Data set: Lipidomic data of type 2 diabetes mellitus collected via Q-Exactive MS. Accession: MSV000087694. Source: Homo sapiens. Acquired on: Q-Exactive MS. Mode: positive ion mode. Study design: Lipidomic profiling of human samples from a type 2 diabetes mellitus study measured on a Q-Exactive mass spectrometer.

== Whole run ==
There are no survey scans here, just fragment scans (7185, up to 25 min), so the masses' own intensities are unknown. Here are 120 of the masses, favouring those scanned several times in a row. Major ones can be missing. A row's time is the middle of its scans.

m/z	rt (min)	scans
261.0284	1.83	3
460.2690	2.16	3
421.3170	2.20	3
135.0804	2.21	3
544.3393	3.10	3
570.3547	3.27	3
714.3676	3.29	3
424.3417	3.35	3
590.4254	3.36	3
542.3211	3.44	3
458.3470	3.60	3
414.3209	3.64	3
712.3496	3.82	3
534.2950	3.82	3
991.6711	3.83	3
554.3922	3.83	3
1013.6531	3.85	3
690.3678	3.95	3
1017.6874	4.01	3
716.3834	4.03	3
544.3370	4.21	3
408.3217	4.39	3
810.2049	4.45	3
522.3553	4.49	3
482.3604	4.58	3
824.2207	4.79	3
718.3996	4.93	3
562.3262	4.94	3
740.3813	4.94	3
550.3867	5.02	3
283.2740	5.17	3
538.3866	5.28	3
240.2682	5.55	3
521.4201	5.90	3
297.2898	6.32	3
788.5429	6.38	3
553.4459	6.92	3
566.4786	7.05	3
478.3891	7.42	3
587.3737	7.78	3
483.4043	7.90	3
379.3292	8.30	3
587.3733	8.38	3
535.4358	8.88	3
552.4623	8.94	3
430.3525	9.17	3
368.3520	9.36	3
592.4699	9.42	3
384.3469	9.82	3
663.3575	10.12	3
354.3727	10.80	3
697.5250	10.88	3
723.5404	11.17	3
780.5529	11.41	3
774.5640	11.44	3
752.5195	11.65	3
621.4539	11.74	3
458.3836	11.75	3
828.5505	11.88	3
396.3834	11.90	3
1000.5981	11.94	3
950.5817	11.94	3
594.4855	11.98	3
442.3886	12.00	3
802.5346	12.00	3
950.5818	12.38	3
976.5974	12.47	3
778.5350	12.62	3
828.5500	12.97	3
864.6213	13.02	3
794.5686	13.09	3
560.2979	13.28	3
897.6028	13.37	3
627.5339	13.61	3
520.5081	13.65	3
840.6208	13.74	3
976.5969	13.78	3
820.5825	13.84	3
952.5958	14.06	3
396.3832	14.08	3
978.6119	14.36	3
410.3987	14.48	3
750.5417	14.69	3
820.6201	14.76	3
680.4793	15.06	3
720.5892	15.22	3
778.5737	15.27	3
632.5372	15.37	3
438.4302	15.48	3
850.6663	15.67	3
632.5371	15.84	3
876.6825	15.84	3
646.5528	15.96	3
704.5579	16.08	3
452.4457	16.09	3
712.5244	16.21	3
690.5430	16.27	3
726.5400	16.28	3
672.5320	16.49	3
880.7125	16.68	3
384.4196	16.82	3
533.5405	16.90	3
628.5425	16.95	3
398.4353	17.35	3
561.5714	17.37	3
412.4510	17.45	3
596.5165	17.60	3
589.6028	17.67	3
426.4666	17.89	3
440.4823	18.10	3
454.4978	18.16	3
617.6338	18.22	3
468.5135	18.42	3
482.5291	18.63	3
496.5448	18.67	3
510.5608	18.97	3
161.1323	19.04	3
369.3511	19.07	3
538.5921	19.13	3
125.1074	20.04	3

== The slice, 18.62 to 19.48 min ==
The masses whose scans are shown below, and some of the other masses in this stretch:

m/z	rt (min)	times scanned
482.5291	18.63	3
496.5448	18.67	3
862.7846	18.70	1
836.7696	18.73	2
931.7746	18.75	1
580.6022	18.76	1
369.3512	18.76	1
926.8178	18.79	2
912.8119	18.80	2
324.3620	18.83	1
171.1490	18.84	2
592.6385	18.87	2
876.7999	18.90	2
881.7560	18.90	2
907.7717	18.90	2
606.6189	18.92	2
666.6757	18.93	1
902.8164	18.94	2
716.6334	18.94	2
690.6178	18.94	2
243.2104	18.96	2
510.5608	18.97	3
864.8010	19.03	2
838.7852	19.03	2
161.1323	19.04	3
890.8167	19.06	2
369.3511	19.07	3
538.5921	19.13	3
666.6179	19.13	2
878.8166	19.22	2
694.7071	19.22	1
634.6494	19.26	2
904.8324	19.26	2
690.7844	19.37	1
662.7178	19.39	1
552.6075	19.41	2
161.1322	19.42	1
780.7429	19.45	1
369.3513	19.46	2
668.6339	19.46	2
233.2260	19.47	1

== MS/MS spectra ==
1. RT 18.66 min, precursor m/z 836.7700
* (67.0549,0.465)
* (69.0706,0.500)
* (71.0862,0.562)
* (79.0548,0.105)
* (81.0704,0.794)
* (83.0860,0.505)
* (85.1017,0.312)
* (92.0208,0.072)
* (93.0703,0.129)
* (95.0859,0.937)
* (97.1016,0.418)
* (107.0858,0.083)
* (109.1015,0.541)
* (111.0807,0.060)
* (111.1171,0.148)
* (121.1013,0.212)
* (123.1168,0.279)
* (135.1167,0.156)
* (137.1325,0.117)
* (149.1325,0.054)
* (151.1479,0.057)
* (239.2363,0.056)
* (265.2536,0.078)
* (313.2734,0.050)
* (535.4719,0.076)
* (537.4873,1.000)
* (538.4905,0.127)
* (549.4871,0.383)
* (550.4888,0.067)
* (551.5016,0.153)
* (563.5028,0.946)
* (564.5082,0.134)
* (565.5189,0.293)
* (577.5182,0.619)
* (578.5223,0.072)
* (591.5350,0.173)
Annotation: triacylglycerol; TG 49:1; C52H98O6; [M+NH4]+.
Peaks:
591.5350: C38H71O4+
565.5189: C36H69O4+
537.4873: C34H65O4+
535.4719: C34H63O4+
313.2734: C19H37O3+
265.2536: C18H33O+
151.1479: C11H19+
149.1325: C11H17+
137.1325: C10H17+
135.1167: C10H15+
123.1168: C9H15+
121.1013: C9H13+
111.1171: C8H15+
111.0807: C7H11O+
109.1015: C8H13+
107.0858: C8H11+
97.1016: C7H13+
95.0859: C7H11+
93.0703: C7H9+
85.1017: C6H13+
83.0860: C6H11+
81.0704: C6H9+
79.0548: C6H7+
71.0862: C5H11+
69.0706: C5H9+
67.0549: C5H7+

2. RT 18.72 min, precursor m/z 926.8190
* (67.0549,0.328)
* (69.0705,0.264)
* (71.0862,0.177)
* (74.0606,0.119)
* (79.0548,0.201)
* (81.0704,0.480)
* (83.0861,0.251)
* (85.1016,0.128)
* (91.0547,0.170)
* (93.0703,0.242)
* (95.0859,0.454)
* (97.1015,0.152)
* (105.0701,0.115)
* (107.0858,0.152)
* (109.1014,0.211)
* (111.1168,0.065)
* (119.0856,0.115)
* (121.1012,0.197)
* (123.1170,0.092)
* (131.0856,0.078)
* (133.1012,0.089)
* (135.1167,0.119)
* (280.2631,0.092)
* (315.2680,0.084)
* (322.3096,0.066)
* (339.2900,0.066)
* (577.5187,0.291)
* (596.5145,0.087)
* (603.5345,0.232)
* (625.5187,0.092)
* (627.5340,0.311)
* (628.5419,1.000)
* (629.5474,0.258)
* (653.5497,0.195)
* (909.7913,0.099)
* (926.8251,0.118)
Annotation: The ion is C59H108NO6+. (p = 1.00).
Peaks:
926.8251: precursor
909.7913: C59H105O6+ (loss of NH3)
653.5497: C43H73O4+
628.5419: C41H72O4+•
625.5187: C41H69O4+
603.5345: C39H71O4+
577.5187: C37H69O4+
339.2900: C21H39O3+
315.2680: C22H35O+
135.1167: C10H15+
133.1012: C10H13+
131.0856: C10H11+
123.1170: C9H15+
121.1012: C9H13+
119.0856: C9H11+
111.1168: C8H15+
109.1014: C8H13+
107.0858: C8H11+
105.0701: C8H9+
97.1015: C7H13+
95.0859: C7H11+
93.0703: C7H9+
91.0547: C7H7+
85.1016: C6H13+
83.0861: C6H11+
81.0704: C6H9+
79.0548: C6H7+
71.0862: C5H11+
69.0705: C5H9+
67.0549: C5H7+

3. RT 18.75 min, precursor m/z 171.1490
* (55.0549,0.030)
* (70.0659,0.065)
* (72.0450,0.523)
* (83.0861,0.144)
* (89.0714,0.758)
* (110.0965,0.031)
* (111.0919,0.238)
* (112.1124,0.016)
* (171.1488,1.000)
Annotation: Ion C9H19N2O+, likely [M+H]+ of C9H18N2O; structure open. (p = 0.92).
Peaks:
171.1488: precursor
111.0919: C6H11N2+ (loss of C3H8O)
110.0965: C7H12N+ (loss of C2H7NO)
89.0714: C3H9N2O+ (loss of C6H10)
83.0861: C6H11+ (loss of C3H8N2O)
72.0450: C3H6NO+ (loss of C6H13N)
70.0659: C4H8N+
Structure candidates for C9H18N2O [M+H]+, most likely first:
28% 3-Cyclohexyl-1,1-dimethylurea, CN(C)C(=O)NC1CCCCC1
72% none of these

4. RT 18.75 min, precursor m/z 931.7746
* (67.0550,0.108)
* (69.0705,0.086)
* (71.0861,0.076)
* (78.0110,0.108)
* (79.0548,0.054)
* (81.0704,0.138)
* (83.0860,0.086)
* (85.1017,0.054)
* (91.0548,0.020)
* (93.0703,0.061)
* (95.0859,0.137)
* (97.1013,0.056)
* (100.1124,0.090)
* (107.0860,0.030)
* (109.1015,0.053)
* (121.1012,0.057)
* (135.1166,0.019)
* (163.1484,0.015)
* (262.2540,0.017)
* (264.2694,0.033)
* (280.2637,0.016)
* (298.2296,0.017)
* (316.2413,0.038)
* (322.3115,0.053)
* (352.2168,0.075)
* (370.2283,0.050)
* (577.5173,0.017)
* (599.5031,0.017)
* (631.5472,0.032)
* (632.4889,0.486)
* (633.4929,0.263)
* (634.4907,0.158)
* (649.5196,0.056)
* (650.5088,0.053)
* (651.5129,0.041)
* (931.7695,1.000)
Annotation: The ion is C59H104NaO6+. (p = 0.92). Class: Glycerolipids. Another ion of the same compound would help confirm this.
Peaks:
931.7695: precursor
631.5472: C44H71O2+
121.1012: C9H13+
109.1015: C8H13+
107.0860: C8H11+
97.1013: C7H13+
95.0859: C7H11+
93.0703: C7H9+
91.0548: C7H7+
85.1017: C6H13+
83.0860: C6H11+
81.0704: C6H9+
79.0548: C6H7+
71.0861: C5H11+
69.0705: C5H9+
67.0550: C5H7+

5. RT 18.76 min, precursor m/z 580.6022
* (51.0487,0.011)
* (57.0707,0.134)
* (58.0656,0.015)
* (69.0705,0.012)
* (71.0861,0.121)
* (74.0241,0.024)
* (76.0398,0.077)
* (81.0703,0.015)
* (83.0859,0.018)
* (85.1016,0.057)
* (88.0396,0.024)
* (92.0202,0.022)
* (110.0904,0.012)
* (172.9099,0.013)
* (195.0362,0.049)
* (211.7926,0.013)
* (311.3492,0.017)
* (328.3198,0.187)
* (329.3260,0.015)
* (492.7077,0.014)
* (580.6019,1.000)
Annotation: Ion formula probably C38H78NO2+. (p = 0.82).
Peaks:
580.6019: precursor
88.0396: C3H6NO2+
85.1016: C6H13+
83.0859: C6H11+
81.0703: C6H9+
76.0398: C2H6NO2+
74.0241: C2H4NO2+
71.0861: C5H11+
69.0705: C5H9+
58.0656: C3H8N+
57.0707: C4H9+

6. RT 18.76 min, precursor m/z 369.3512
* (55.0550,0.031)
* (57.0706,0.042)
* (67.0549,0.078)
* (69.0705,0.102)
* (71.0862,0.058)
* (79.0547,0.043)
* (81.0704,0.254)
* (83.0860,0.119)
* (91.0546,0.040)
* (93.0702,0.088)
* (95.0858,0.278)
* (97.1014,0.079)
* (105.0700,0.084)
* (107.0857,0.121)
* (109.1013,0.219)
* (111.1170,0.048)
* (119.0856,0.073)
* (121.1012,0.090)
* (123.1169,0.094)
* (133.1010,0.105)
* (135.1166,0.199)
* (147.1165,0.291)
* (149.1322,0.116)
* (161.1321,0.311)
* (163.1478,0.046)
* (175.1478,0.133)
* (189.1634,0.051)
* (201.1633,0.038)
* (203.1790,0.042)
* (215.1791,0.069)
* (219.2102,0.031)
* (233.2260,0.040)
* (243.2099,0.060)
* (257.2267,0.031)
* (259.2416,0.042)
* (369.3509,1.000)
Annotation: The ion is C27H45+. (p = 1.00). Class: Steroids and steroid derivatives. May be an in-source fragment.
Peaks:
369.3509: precursor
257.2267: C19H29+
233.2260: C17H29+
215.1791: C16H23+
203.1790: C15H23+
201.1633: C15H21+
189.1634: C14H21+
175.1478: C13H19+
163.1478: C12H19+
161.1321: C12H17+
149.1322: C11H17+
147.1165: C11H15+
135.1166: C10H15+
133.1010: C10H13+
123.1169: C9H15+
121.1012: C9H13+
119.0856: C9H11+
111.1170: C8H15+
109.1013: C8H13+
107.0857: C8H11+
105.0700: C8H9+
97.1014: C7H13+
95.0858: C7H11+
93.0702: C7H9+
91.0546: C7H7+
83.0860: C6H11+
81.0704: C6H9+
79.0547: C6H7+
71.0862: C5H11+
69.0705: C5H9+
67.0549: C5H7+
57.0706: C4H9+
55.0550: C4H7+

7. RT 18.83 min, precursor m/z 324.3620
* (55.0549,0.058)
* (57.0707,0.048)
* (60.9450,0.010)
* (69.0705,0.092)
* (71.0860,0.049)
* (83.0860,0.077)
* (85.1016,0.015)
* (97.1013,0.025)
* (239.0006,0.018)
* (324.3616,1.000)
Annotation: The ion is C22H46N+. (p = 1.00).
Peaks:
324.3616: precursor
97.1013: C7H13+
85.1016: C6H13+
83.0860: C6H11+
71.0860: C5H11+
69.0705: C5H9+
57.0707: C4H9+
55.0549: C4H7+

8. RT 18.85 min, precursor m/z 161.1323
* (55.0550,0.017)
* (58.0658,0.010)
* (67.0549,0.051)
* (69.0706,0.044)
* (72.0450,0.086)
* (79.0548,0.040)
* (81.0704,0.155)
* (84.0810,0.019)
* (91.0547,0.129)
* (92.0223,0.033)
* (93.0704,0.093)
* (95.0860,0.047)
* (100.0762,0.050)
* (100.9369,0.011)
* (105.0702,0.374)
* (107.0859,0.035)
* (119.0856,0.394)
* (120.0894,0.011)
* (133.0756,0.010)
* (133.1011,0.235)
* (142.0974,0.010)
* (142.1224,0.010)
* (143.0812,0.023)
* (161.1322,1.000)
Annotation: The ion is C12H17+. May be an in-source fragment. (p = 0.99).
Peaks:
161.1322: precursor
133.1011: C10H13+ (loss of C2H4)
119.0856: C9H11+ (loss of C3H6)
107.0859: C8H11+ (loss of C4H6)
105.0702: C8H9+ (loss of C4H8)
95.0860: C7H11+ (loss of C5H6)
93.0704: C7H9+ (loss of C5H8)
91.0547: C7H7+ (loss of C5H10)
81.0704: C6H9+ (loss of C6H8)
79.0548: C6H7+ (loss of C6H10)
69.0706: C5H9+ (loss of C7H8)
67.0549: C5H7+ (loss of C7H10)
55.0550: C4H7+

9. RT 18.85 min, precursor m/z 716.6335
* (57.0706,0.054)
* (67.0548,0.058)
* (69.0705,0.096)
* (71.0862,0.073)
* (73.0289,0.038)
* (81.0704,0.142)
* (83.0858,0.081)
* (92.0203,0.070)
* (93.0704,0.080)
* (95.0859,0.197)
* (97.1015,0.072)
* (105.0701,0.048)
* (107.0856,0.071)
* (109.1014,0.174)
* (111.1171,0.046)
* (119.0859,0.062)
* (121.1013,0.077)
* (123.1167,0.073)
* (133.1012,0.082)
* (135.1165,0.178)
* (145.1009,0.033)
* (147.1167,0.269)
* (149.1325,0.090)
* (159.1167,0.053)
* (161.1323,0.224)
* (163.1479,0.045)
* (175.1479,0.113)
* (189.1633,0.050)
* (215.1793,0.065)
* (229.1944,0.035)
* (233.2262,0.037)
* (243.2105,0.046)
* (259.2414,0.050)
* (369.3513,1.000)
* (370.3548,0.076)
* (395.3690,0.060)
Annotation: CE 22:5, C49H78O2, [M+NH4]+; cholesteryl ester by its class-specific fragments. Double-bond position and branching are not determined.
Peaks:
395.3690: C29H47+
369.3513: C27H45+
243.2105: C18H27+
215.1793: C16H23+
189.1633: C14H21+
175.1479: C13H19+
163.1479: C12H19+
161.1323: C12H17+
159.1167: C12H15+
149.1325: C11H17+
147.1167: C11H15+
135.1165: C10H15+
133.1012: C10H13+
123.1167: C9H15+
121.1013: C9H13+
119.0859: C9H11+
111.1171: C8H15+
109.1014: C8H13+
107.0856: C8H11+
105.0701: C8H9+
97.1015: C7H13+
95.0859: C7H11+
93.0704: C7H9+
83.0858: C6H11+
81.0704: C6H9+
71.0862: C5H11+
69.0705: C5H9+
67.0548: C5H7+
57.0706: C4H9+

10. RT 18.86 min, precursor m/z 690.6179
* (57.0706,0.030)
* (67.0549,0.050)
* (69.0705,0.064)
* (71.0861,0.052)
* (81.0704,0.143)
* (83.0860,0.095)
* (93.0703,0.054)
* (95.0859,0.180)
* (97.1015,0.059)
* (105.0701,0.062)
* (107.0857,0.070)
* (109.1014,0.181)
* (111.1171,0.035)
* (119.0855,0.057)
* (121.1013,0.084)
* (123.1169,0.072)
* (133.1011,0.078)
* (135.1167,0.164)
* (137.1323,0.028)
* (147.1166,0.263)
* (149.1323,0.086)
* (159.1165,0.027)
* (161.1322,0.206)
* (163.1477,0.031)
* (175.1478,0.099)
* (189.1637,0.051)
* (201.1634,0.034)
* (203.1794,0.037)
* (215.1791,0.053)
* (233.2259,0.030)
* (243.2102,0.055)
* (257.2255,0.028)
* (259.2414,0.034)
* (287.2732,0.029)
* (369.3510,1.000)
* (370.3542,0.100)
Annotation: CE 20:4, C47H76O2, [M+NH4]+; cholesteryl ester by its class-specific fragments.
Peaks:
215.1791: C16H23+
189.1637: C14H21+
175.1478: C13H19+
161.1322: C12H17+
149.1323: C11H17+
147.1166: C11H15+
135.1167: C10H15+
133.1011: C10H13+
123.1169: C9H15+
121.1013: C9H13+
119.0855: C9H11+
109.1014: C8H13+
107.0857: C8H11+
105.0701: C8H9+
97.1015: C7H13+
95.0859: C7H11+
93.0703: C7H9+
83.0860: C6H11+
81.0704: C6H9+
71.0861: C5H11+
69.0705: C5H9+
67.0549: C5H7+

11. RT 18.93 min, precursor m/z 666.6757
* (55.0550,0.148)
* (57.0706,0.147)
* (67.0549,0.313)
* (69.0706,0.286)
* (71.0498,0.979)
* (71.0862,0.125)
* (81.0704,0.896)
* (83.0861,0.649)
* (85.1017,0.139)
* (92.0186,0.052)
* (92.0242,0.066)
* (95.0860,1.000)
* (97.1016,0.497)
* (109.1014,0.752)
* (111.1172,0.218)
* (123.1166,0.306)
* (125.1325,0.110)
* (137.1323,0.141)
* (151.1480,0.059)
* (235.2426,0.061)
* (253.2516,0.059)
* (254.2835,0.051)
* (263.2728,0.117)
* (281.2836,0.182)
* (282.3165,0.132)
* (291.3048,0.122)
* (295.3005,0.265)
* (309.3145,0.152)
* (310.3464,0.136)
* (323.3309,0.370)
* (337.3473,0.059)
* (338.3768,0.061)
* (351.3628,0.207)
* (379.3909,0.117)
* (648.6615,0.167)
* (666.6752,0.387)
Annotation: Best formula C43H87NO3 as [M+H]+; not identified further.
Peaks:
666.6752: precursor
351.3628: C24H47O+
337.3473: C23H45O+
323.3309: C22H43O+
295.3005: C20H39O+
291.3048: C21H39+
282.3165: C19H40N+
281.2836: C19H37O+
235.2426: C17H31+
151.1480: C11H19+
137.1323: C10H17+
125.1325: C9H17+
123.1166: C9H15+
111.1172: C8H15+
109.1014: C8H13+
97.1016: C7H13+
95.0860: C7H11+
85.1017: C6H13+
83.0861: C6H11+
81.0704: C6H9+
71.0862: C5H11+
71.0498: C4H7O+
69.0706: C5H9+
67.0549: C5H7+
57.0706: C4H9+
55.0550: C4H7+

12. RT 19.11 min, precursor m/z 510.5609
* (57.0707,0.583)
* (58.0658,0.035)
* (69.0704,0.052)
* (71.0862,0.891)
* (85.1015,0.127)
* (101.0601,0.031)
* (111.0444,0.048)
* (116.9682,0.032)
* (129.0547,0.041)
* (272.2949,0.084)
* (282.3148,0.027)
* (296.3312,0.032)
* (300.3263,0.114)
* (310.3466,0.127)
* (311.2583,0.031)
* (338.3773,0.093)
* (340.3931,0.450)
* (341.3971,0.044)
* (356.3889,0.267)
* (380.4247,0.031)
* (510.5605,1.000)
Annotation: The ion is C34H72NO+. (p = 0.93).
Peaks:
510.5605: precursor
356.3889: C23H50NO+
310.3466: C21H44N+
300.3263: C19H42NO+
272.2949: C17H38NO+
85.1015: C6H13+
71.0862: C5H11+
69.0704: C5H9+
57.0707: C4H9+

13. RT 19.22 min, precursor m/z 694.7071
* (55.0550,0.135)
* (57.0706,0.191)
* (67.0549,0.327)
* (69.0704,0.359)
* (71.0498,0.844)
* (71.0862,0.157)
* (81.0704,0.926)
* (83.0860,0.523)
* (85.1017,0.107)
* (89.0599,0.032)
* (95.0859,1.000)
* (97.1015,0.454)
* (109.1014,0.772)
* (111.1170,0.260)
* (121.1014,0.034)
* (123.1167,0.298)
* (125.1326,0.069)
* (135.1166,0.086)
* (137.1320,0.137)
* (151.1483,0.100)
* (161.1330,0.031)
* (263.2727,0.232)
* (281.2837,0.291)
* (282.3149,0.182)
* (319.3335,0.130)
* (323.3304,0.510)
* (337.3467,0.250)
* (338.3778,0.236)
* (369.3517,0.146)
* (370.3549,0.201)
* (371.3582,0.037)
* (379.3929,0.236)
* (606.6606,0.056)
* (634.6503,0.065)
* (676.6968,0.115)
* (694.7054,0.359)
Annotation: Best formula C45H91NO3 as [M+H]+; not identified further.
Peaks:
694.7054: precursor
676.6968: C45H90NO2+ (loss of H2O)
634.6503: C42H84NO2+ (loss of C3H8O)
369.3517: C27H45+
338.3778: C23H48N+
337.3467: C23H45O+
281.2837: C19H37O+
151.1483: C11H19+
137.1320: C10H17+
135.1166: C10H15+
125.1326: C9H17+
123.1167: C9H15+
111.1170: C8H15+
109.1014: C8H13+
97.1015: C7H13+
95.0859: C7H11+
85.1017: C6H13+
83.0860: C6H11+
81.0704: C6H9+
71.0862: C5H11+
71.0498: C4H7O+
69.0704: C5H9+
67.0549: C5H7+
57.0706: C4H9+
55.0550: C4H7+

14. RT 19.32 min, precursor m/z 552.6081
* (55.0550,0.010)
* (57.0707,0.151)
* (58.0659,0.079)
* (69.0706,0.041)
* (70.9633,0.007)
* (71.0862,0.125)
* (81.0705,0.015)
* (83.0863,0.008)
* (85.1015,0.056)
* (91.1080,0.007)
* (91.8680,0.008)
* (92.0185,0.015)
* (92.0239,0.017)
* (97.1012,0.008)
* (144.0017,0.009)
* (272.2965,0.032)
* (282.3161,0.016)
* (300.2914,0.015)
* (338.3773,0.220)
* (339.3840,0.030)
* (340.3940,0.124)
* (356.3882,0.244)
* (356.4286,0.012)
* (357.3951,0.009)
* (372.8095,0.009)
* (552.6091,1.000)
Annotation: Ion C37H78NO+, likely [M]+ of C37H78NO; structure open. (p = 0.85).
Peaks:
552.6091: precursor
340.3940: C23H50N+
282.3161: C19H40N+
85.1015: C6H13+
81.0705: C6H9+
71.0862: C5H11+
69.0706: C5H9+
58.0659: C3H8N+
57.0707: C4H9+
55.0550: C4H7+

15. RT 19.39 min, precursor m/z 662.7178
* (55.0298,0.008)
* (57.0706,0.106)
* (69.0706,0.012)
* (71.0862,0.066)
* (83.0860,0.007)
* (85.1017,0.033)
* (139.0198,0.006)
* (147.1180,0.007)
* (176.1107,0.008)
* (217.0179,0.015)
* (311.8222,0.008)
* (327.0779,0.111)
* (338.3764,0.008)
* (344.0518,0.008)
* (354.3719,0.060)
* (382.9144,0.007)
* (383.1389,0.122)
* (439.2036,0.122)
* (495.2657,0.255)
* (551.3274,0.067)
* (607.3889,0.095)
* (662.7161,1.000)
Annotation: Ion formula probably C45H92NO+.

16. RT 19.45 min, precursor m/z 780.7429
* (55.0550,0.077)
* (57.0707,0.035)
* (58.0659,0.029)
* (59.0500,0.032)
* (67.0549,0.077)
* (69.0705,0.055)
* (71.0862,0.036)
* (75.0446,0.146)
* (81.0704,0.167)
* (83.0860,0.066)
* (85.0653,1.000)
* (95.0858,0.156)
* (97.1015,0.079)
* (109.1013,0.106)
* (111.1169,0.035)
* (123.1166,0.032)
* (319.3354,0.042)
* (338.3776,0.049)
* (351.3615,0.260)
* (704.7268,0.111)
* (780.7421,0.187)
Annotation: The ion is C49H98NO5+. (p = 0.92).
Peaks:
780.7421: precursor
109.1013: C8H13+
97.1015: C7H13+
95.0858: C7H11+
85.0653: C5H9O+
83.0860: C6H11+
81.0704: C6H9+
75.0446: C3H7O2+
69.0705: C5H9+
67.0549: C5H7+
55.0550: C4H7+

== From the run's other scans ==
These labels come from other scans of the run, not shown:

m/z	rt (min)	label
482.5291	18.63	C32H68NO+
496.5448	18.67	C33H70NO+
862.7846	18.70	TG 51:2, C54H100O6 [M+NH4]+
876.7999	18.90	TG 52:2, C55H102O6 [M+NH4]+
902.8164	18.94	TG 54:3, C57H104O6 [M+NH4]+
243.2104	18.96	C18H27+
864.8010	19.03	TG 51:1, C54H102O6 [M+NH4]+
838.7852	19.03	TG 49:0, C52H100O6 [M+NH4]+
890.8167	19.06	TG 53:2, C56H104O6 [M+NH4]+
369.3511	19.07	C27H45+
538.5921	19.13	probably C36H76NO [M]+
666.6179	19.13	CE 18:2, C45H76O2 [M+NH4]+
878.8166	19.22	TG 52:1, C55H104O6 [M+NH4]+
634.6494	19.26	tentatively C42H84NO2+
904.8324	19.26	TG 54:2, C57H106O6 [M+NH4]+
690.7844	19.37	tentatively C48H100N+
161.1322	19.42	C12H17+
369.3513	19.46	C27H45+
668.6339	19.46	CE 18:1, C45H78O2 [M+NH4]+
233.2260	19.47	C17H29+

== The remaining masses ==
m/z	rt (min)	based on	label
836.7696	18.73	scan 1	TG 49:1, C52H98O6 [M+NH4]+
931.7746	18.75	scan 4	probably C59H104NaO6+
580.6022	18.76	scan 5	tentatively C38H78NO2+
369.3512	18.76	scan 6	C27H45+
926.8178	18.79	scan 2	C59H108NO6+
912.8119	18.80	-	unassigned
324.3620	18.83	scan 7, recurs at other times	C22H46N+ (perhaps background, or a peak's tail)
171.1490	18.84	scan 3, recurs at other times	probably C9H18N2O [M+H]+ (perhaps background, or a peak's tail)
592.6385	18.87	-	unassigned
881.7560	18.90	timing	probably [M+Na]+ of the molecule that gives 876.7999 (TG 52:2)
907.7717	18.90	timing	probably [M+Na]+ of the molecule that gives 902.8164 (TG 54:3)
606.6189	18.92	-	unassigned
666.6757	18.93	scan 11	probably C43H87NO3 [M+H]+
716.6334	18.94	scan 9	CE 22:5, C49H78O2 [M+NH4]+
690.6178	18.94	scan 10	CE 20:4, C47H76O2 [M+NH4]+
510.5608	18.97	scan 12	C34H72NO+
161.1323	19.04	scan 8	C12H17+
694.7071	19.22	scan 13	probably C45H91NO3 [M+H]+
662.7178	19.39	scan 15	tentatively C45H92NO+
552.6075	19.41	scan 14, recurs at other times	probably C37H78NO [M]+ (perhaps background, or a peak's tail)
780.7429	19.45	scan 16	C49H98NO5+

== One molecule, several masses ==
- At 18.90 min, 2 masses probably come from one molecule, TG 52:2 (C55H102O6): 876.7999 [M+NH4]+ and 881.7560 [M+Na]+.
- At 18.94 min, 2 masses probably come from one molecule, TG 54:3 (C57H104O6): 902.8164 [M+NH4]+ and 907.7717 [M+Na]+.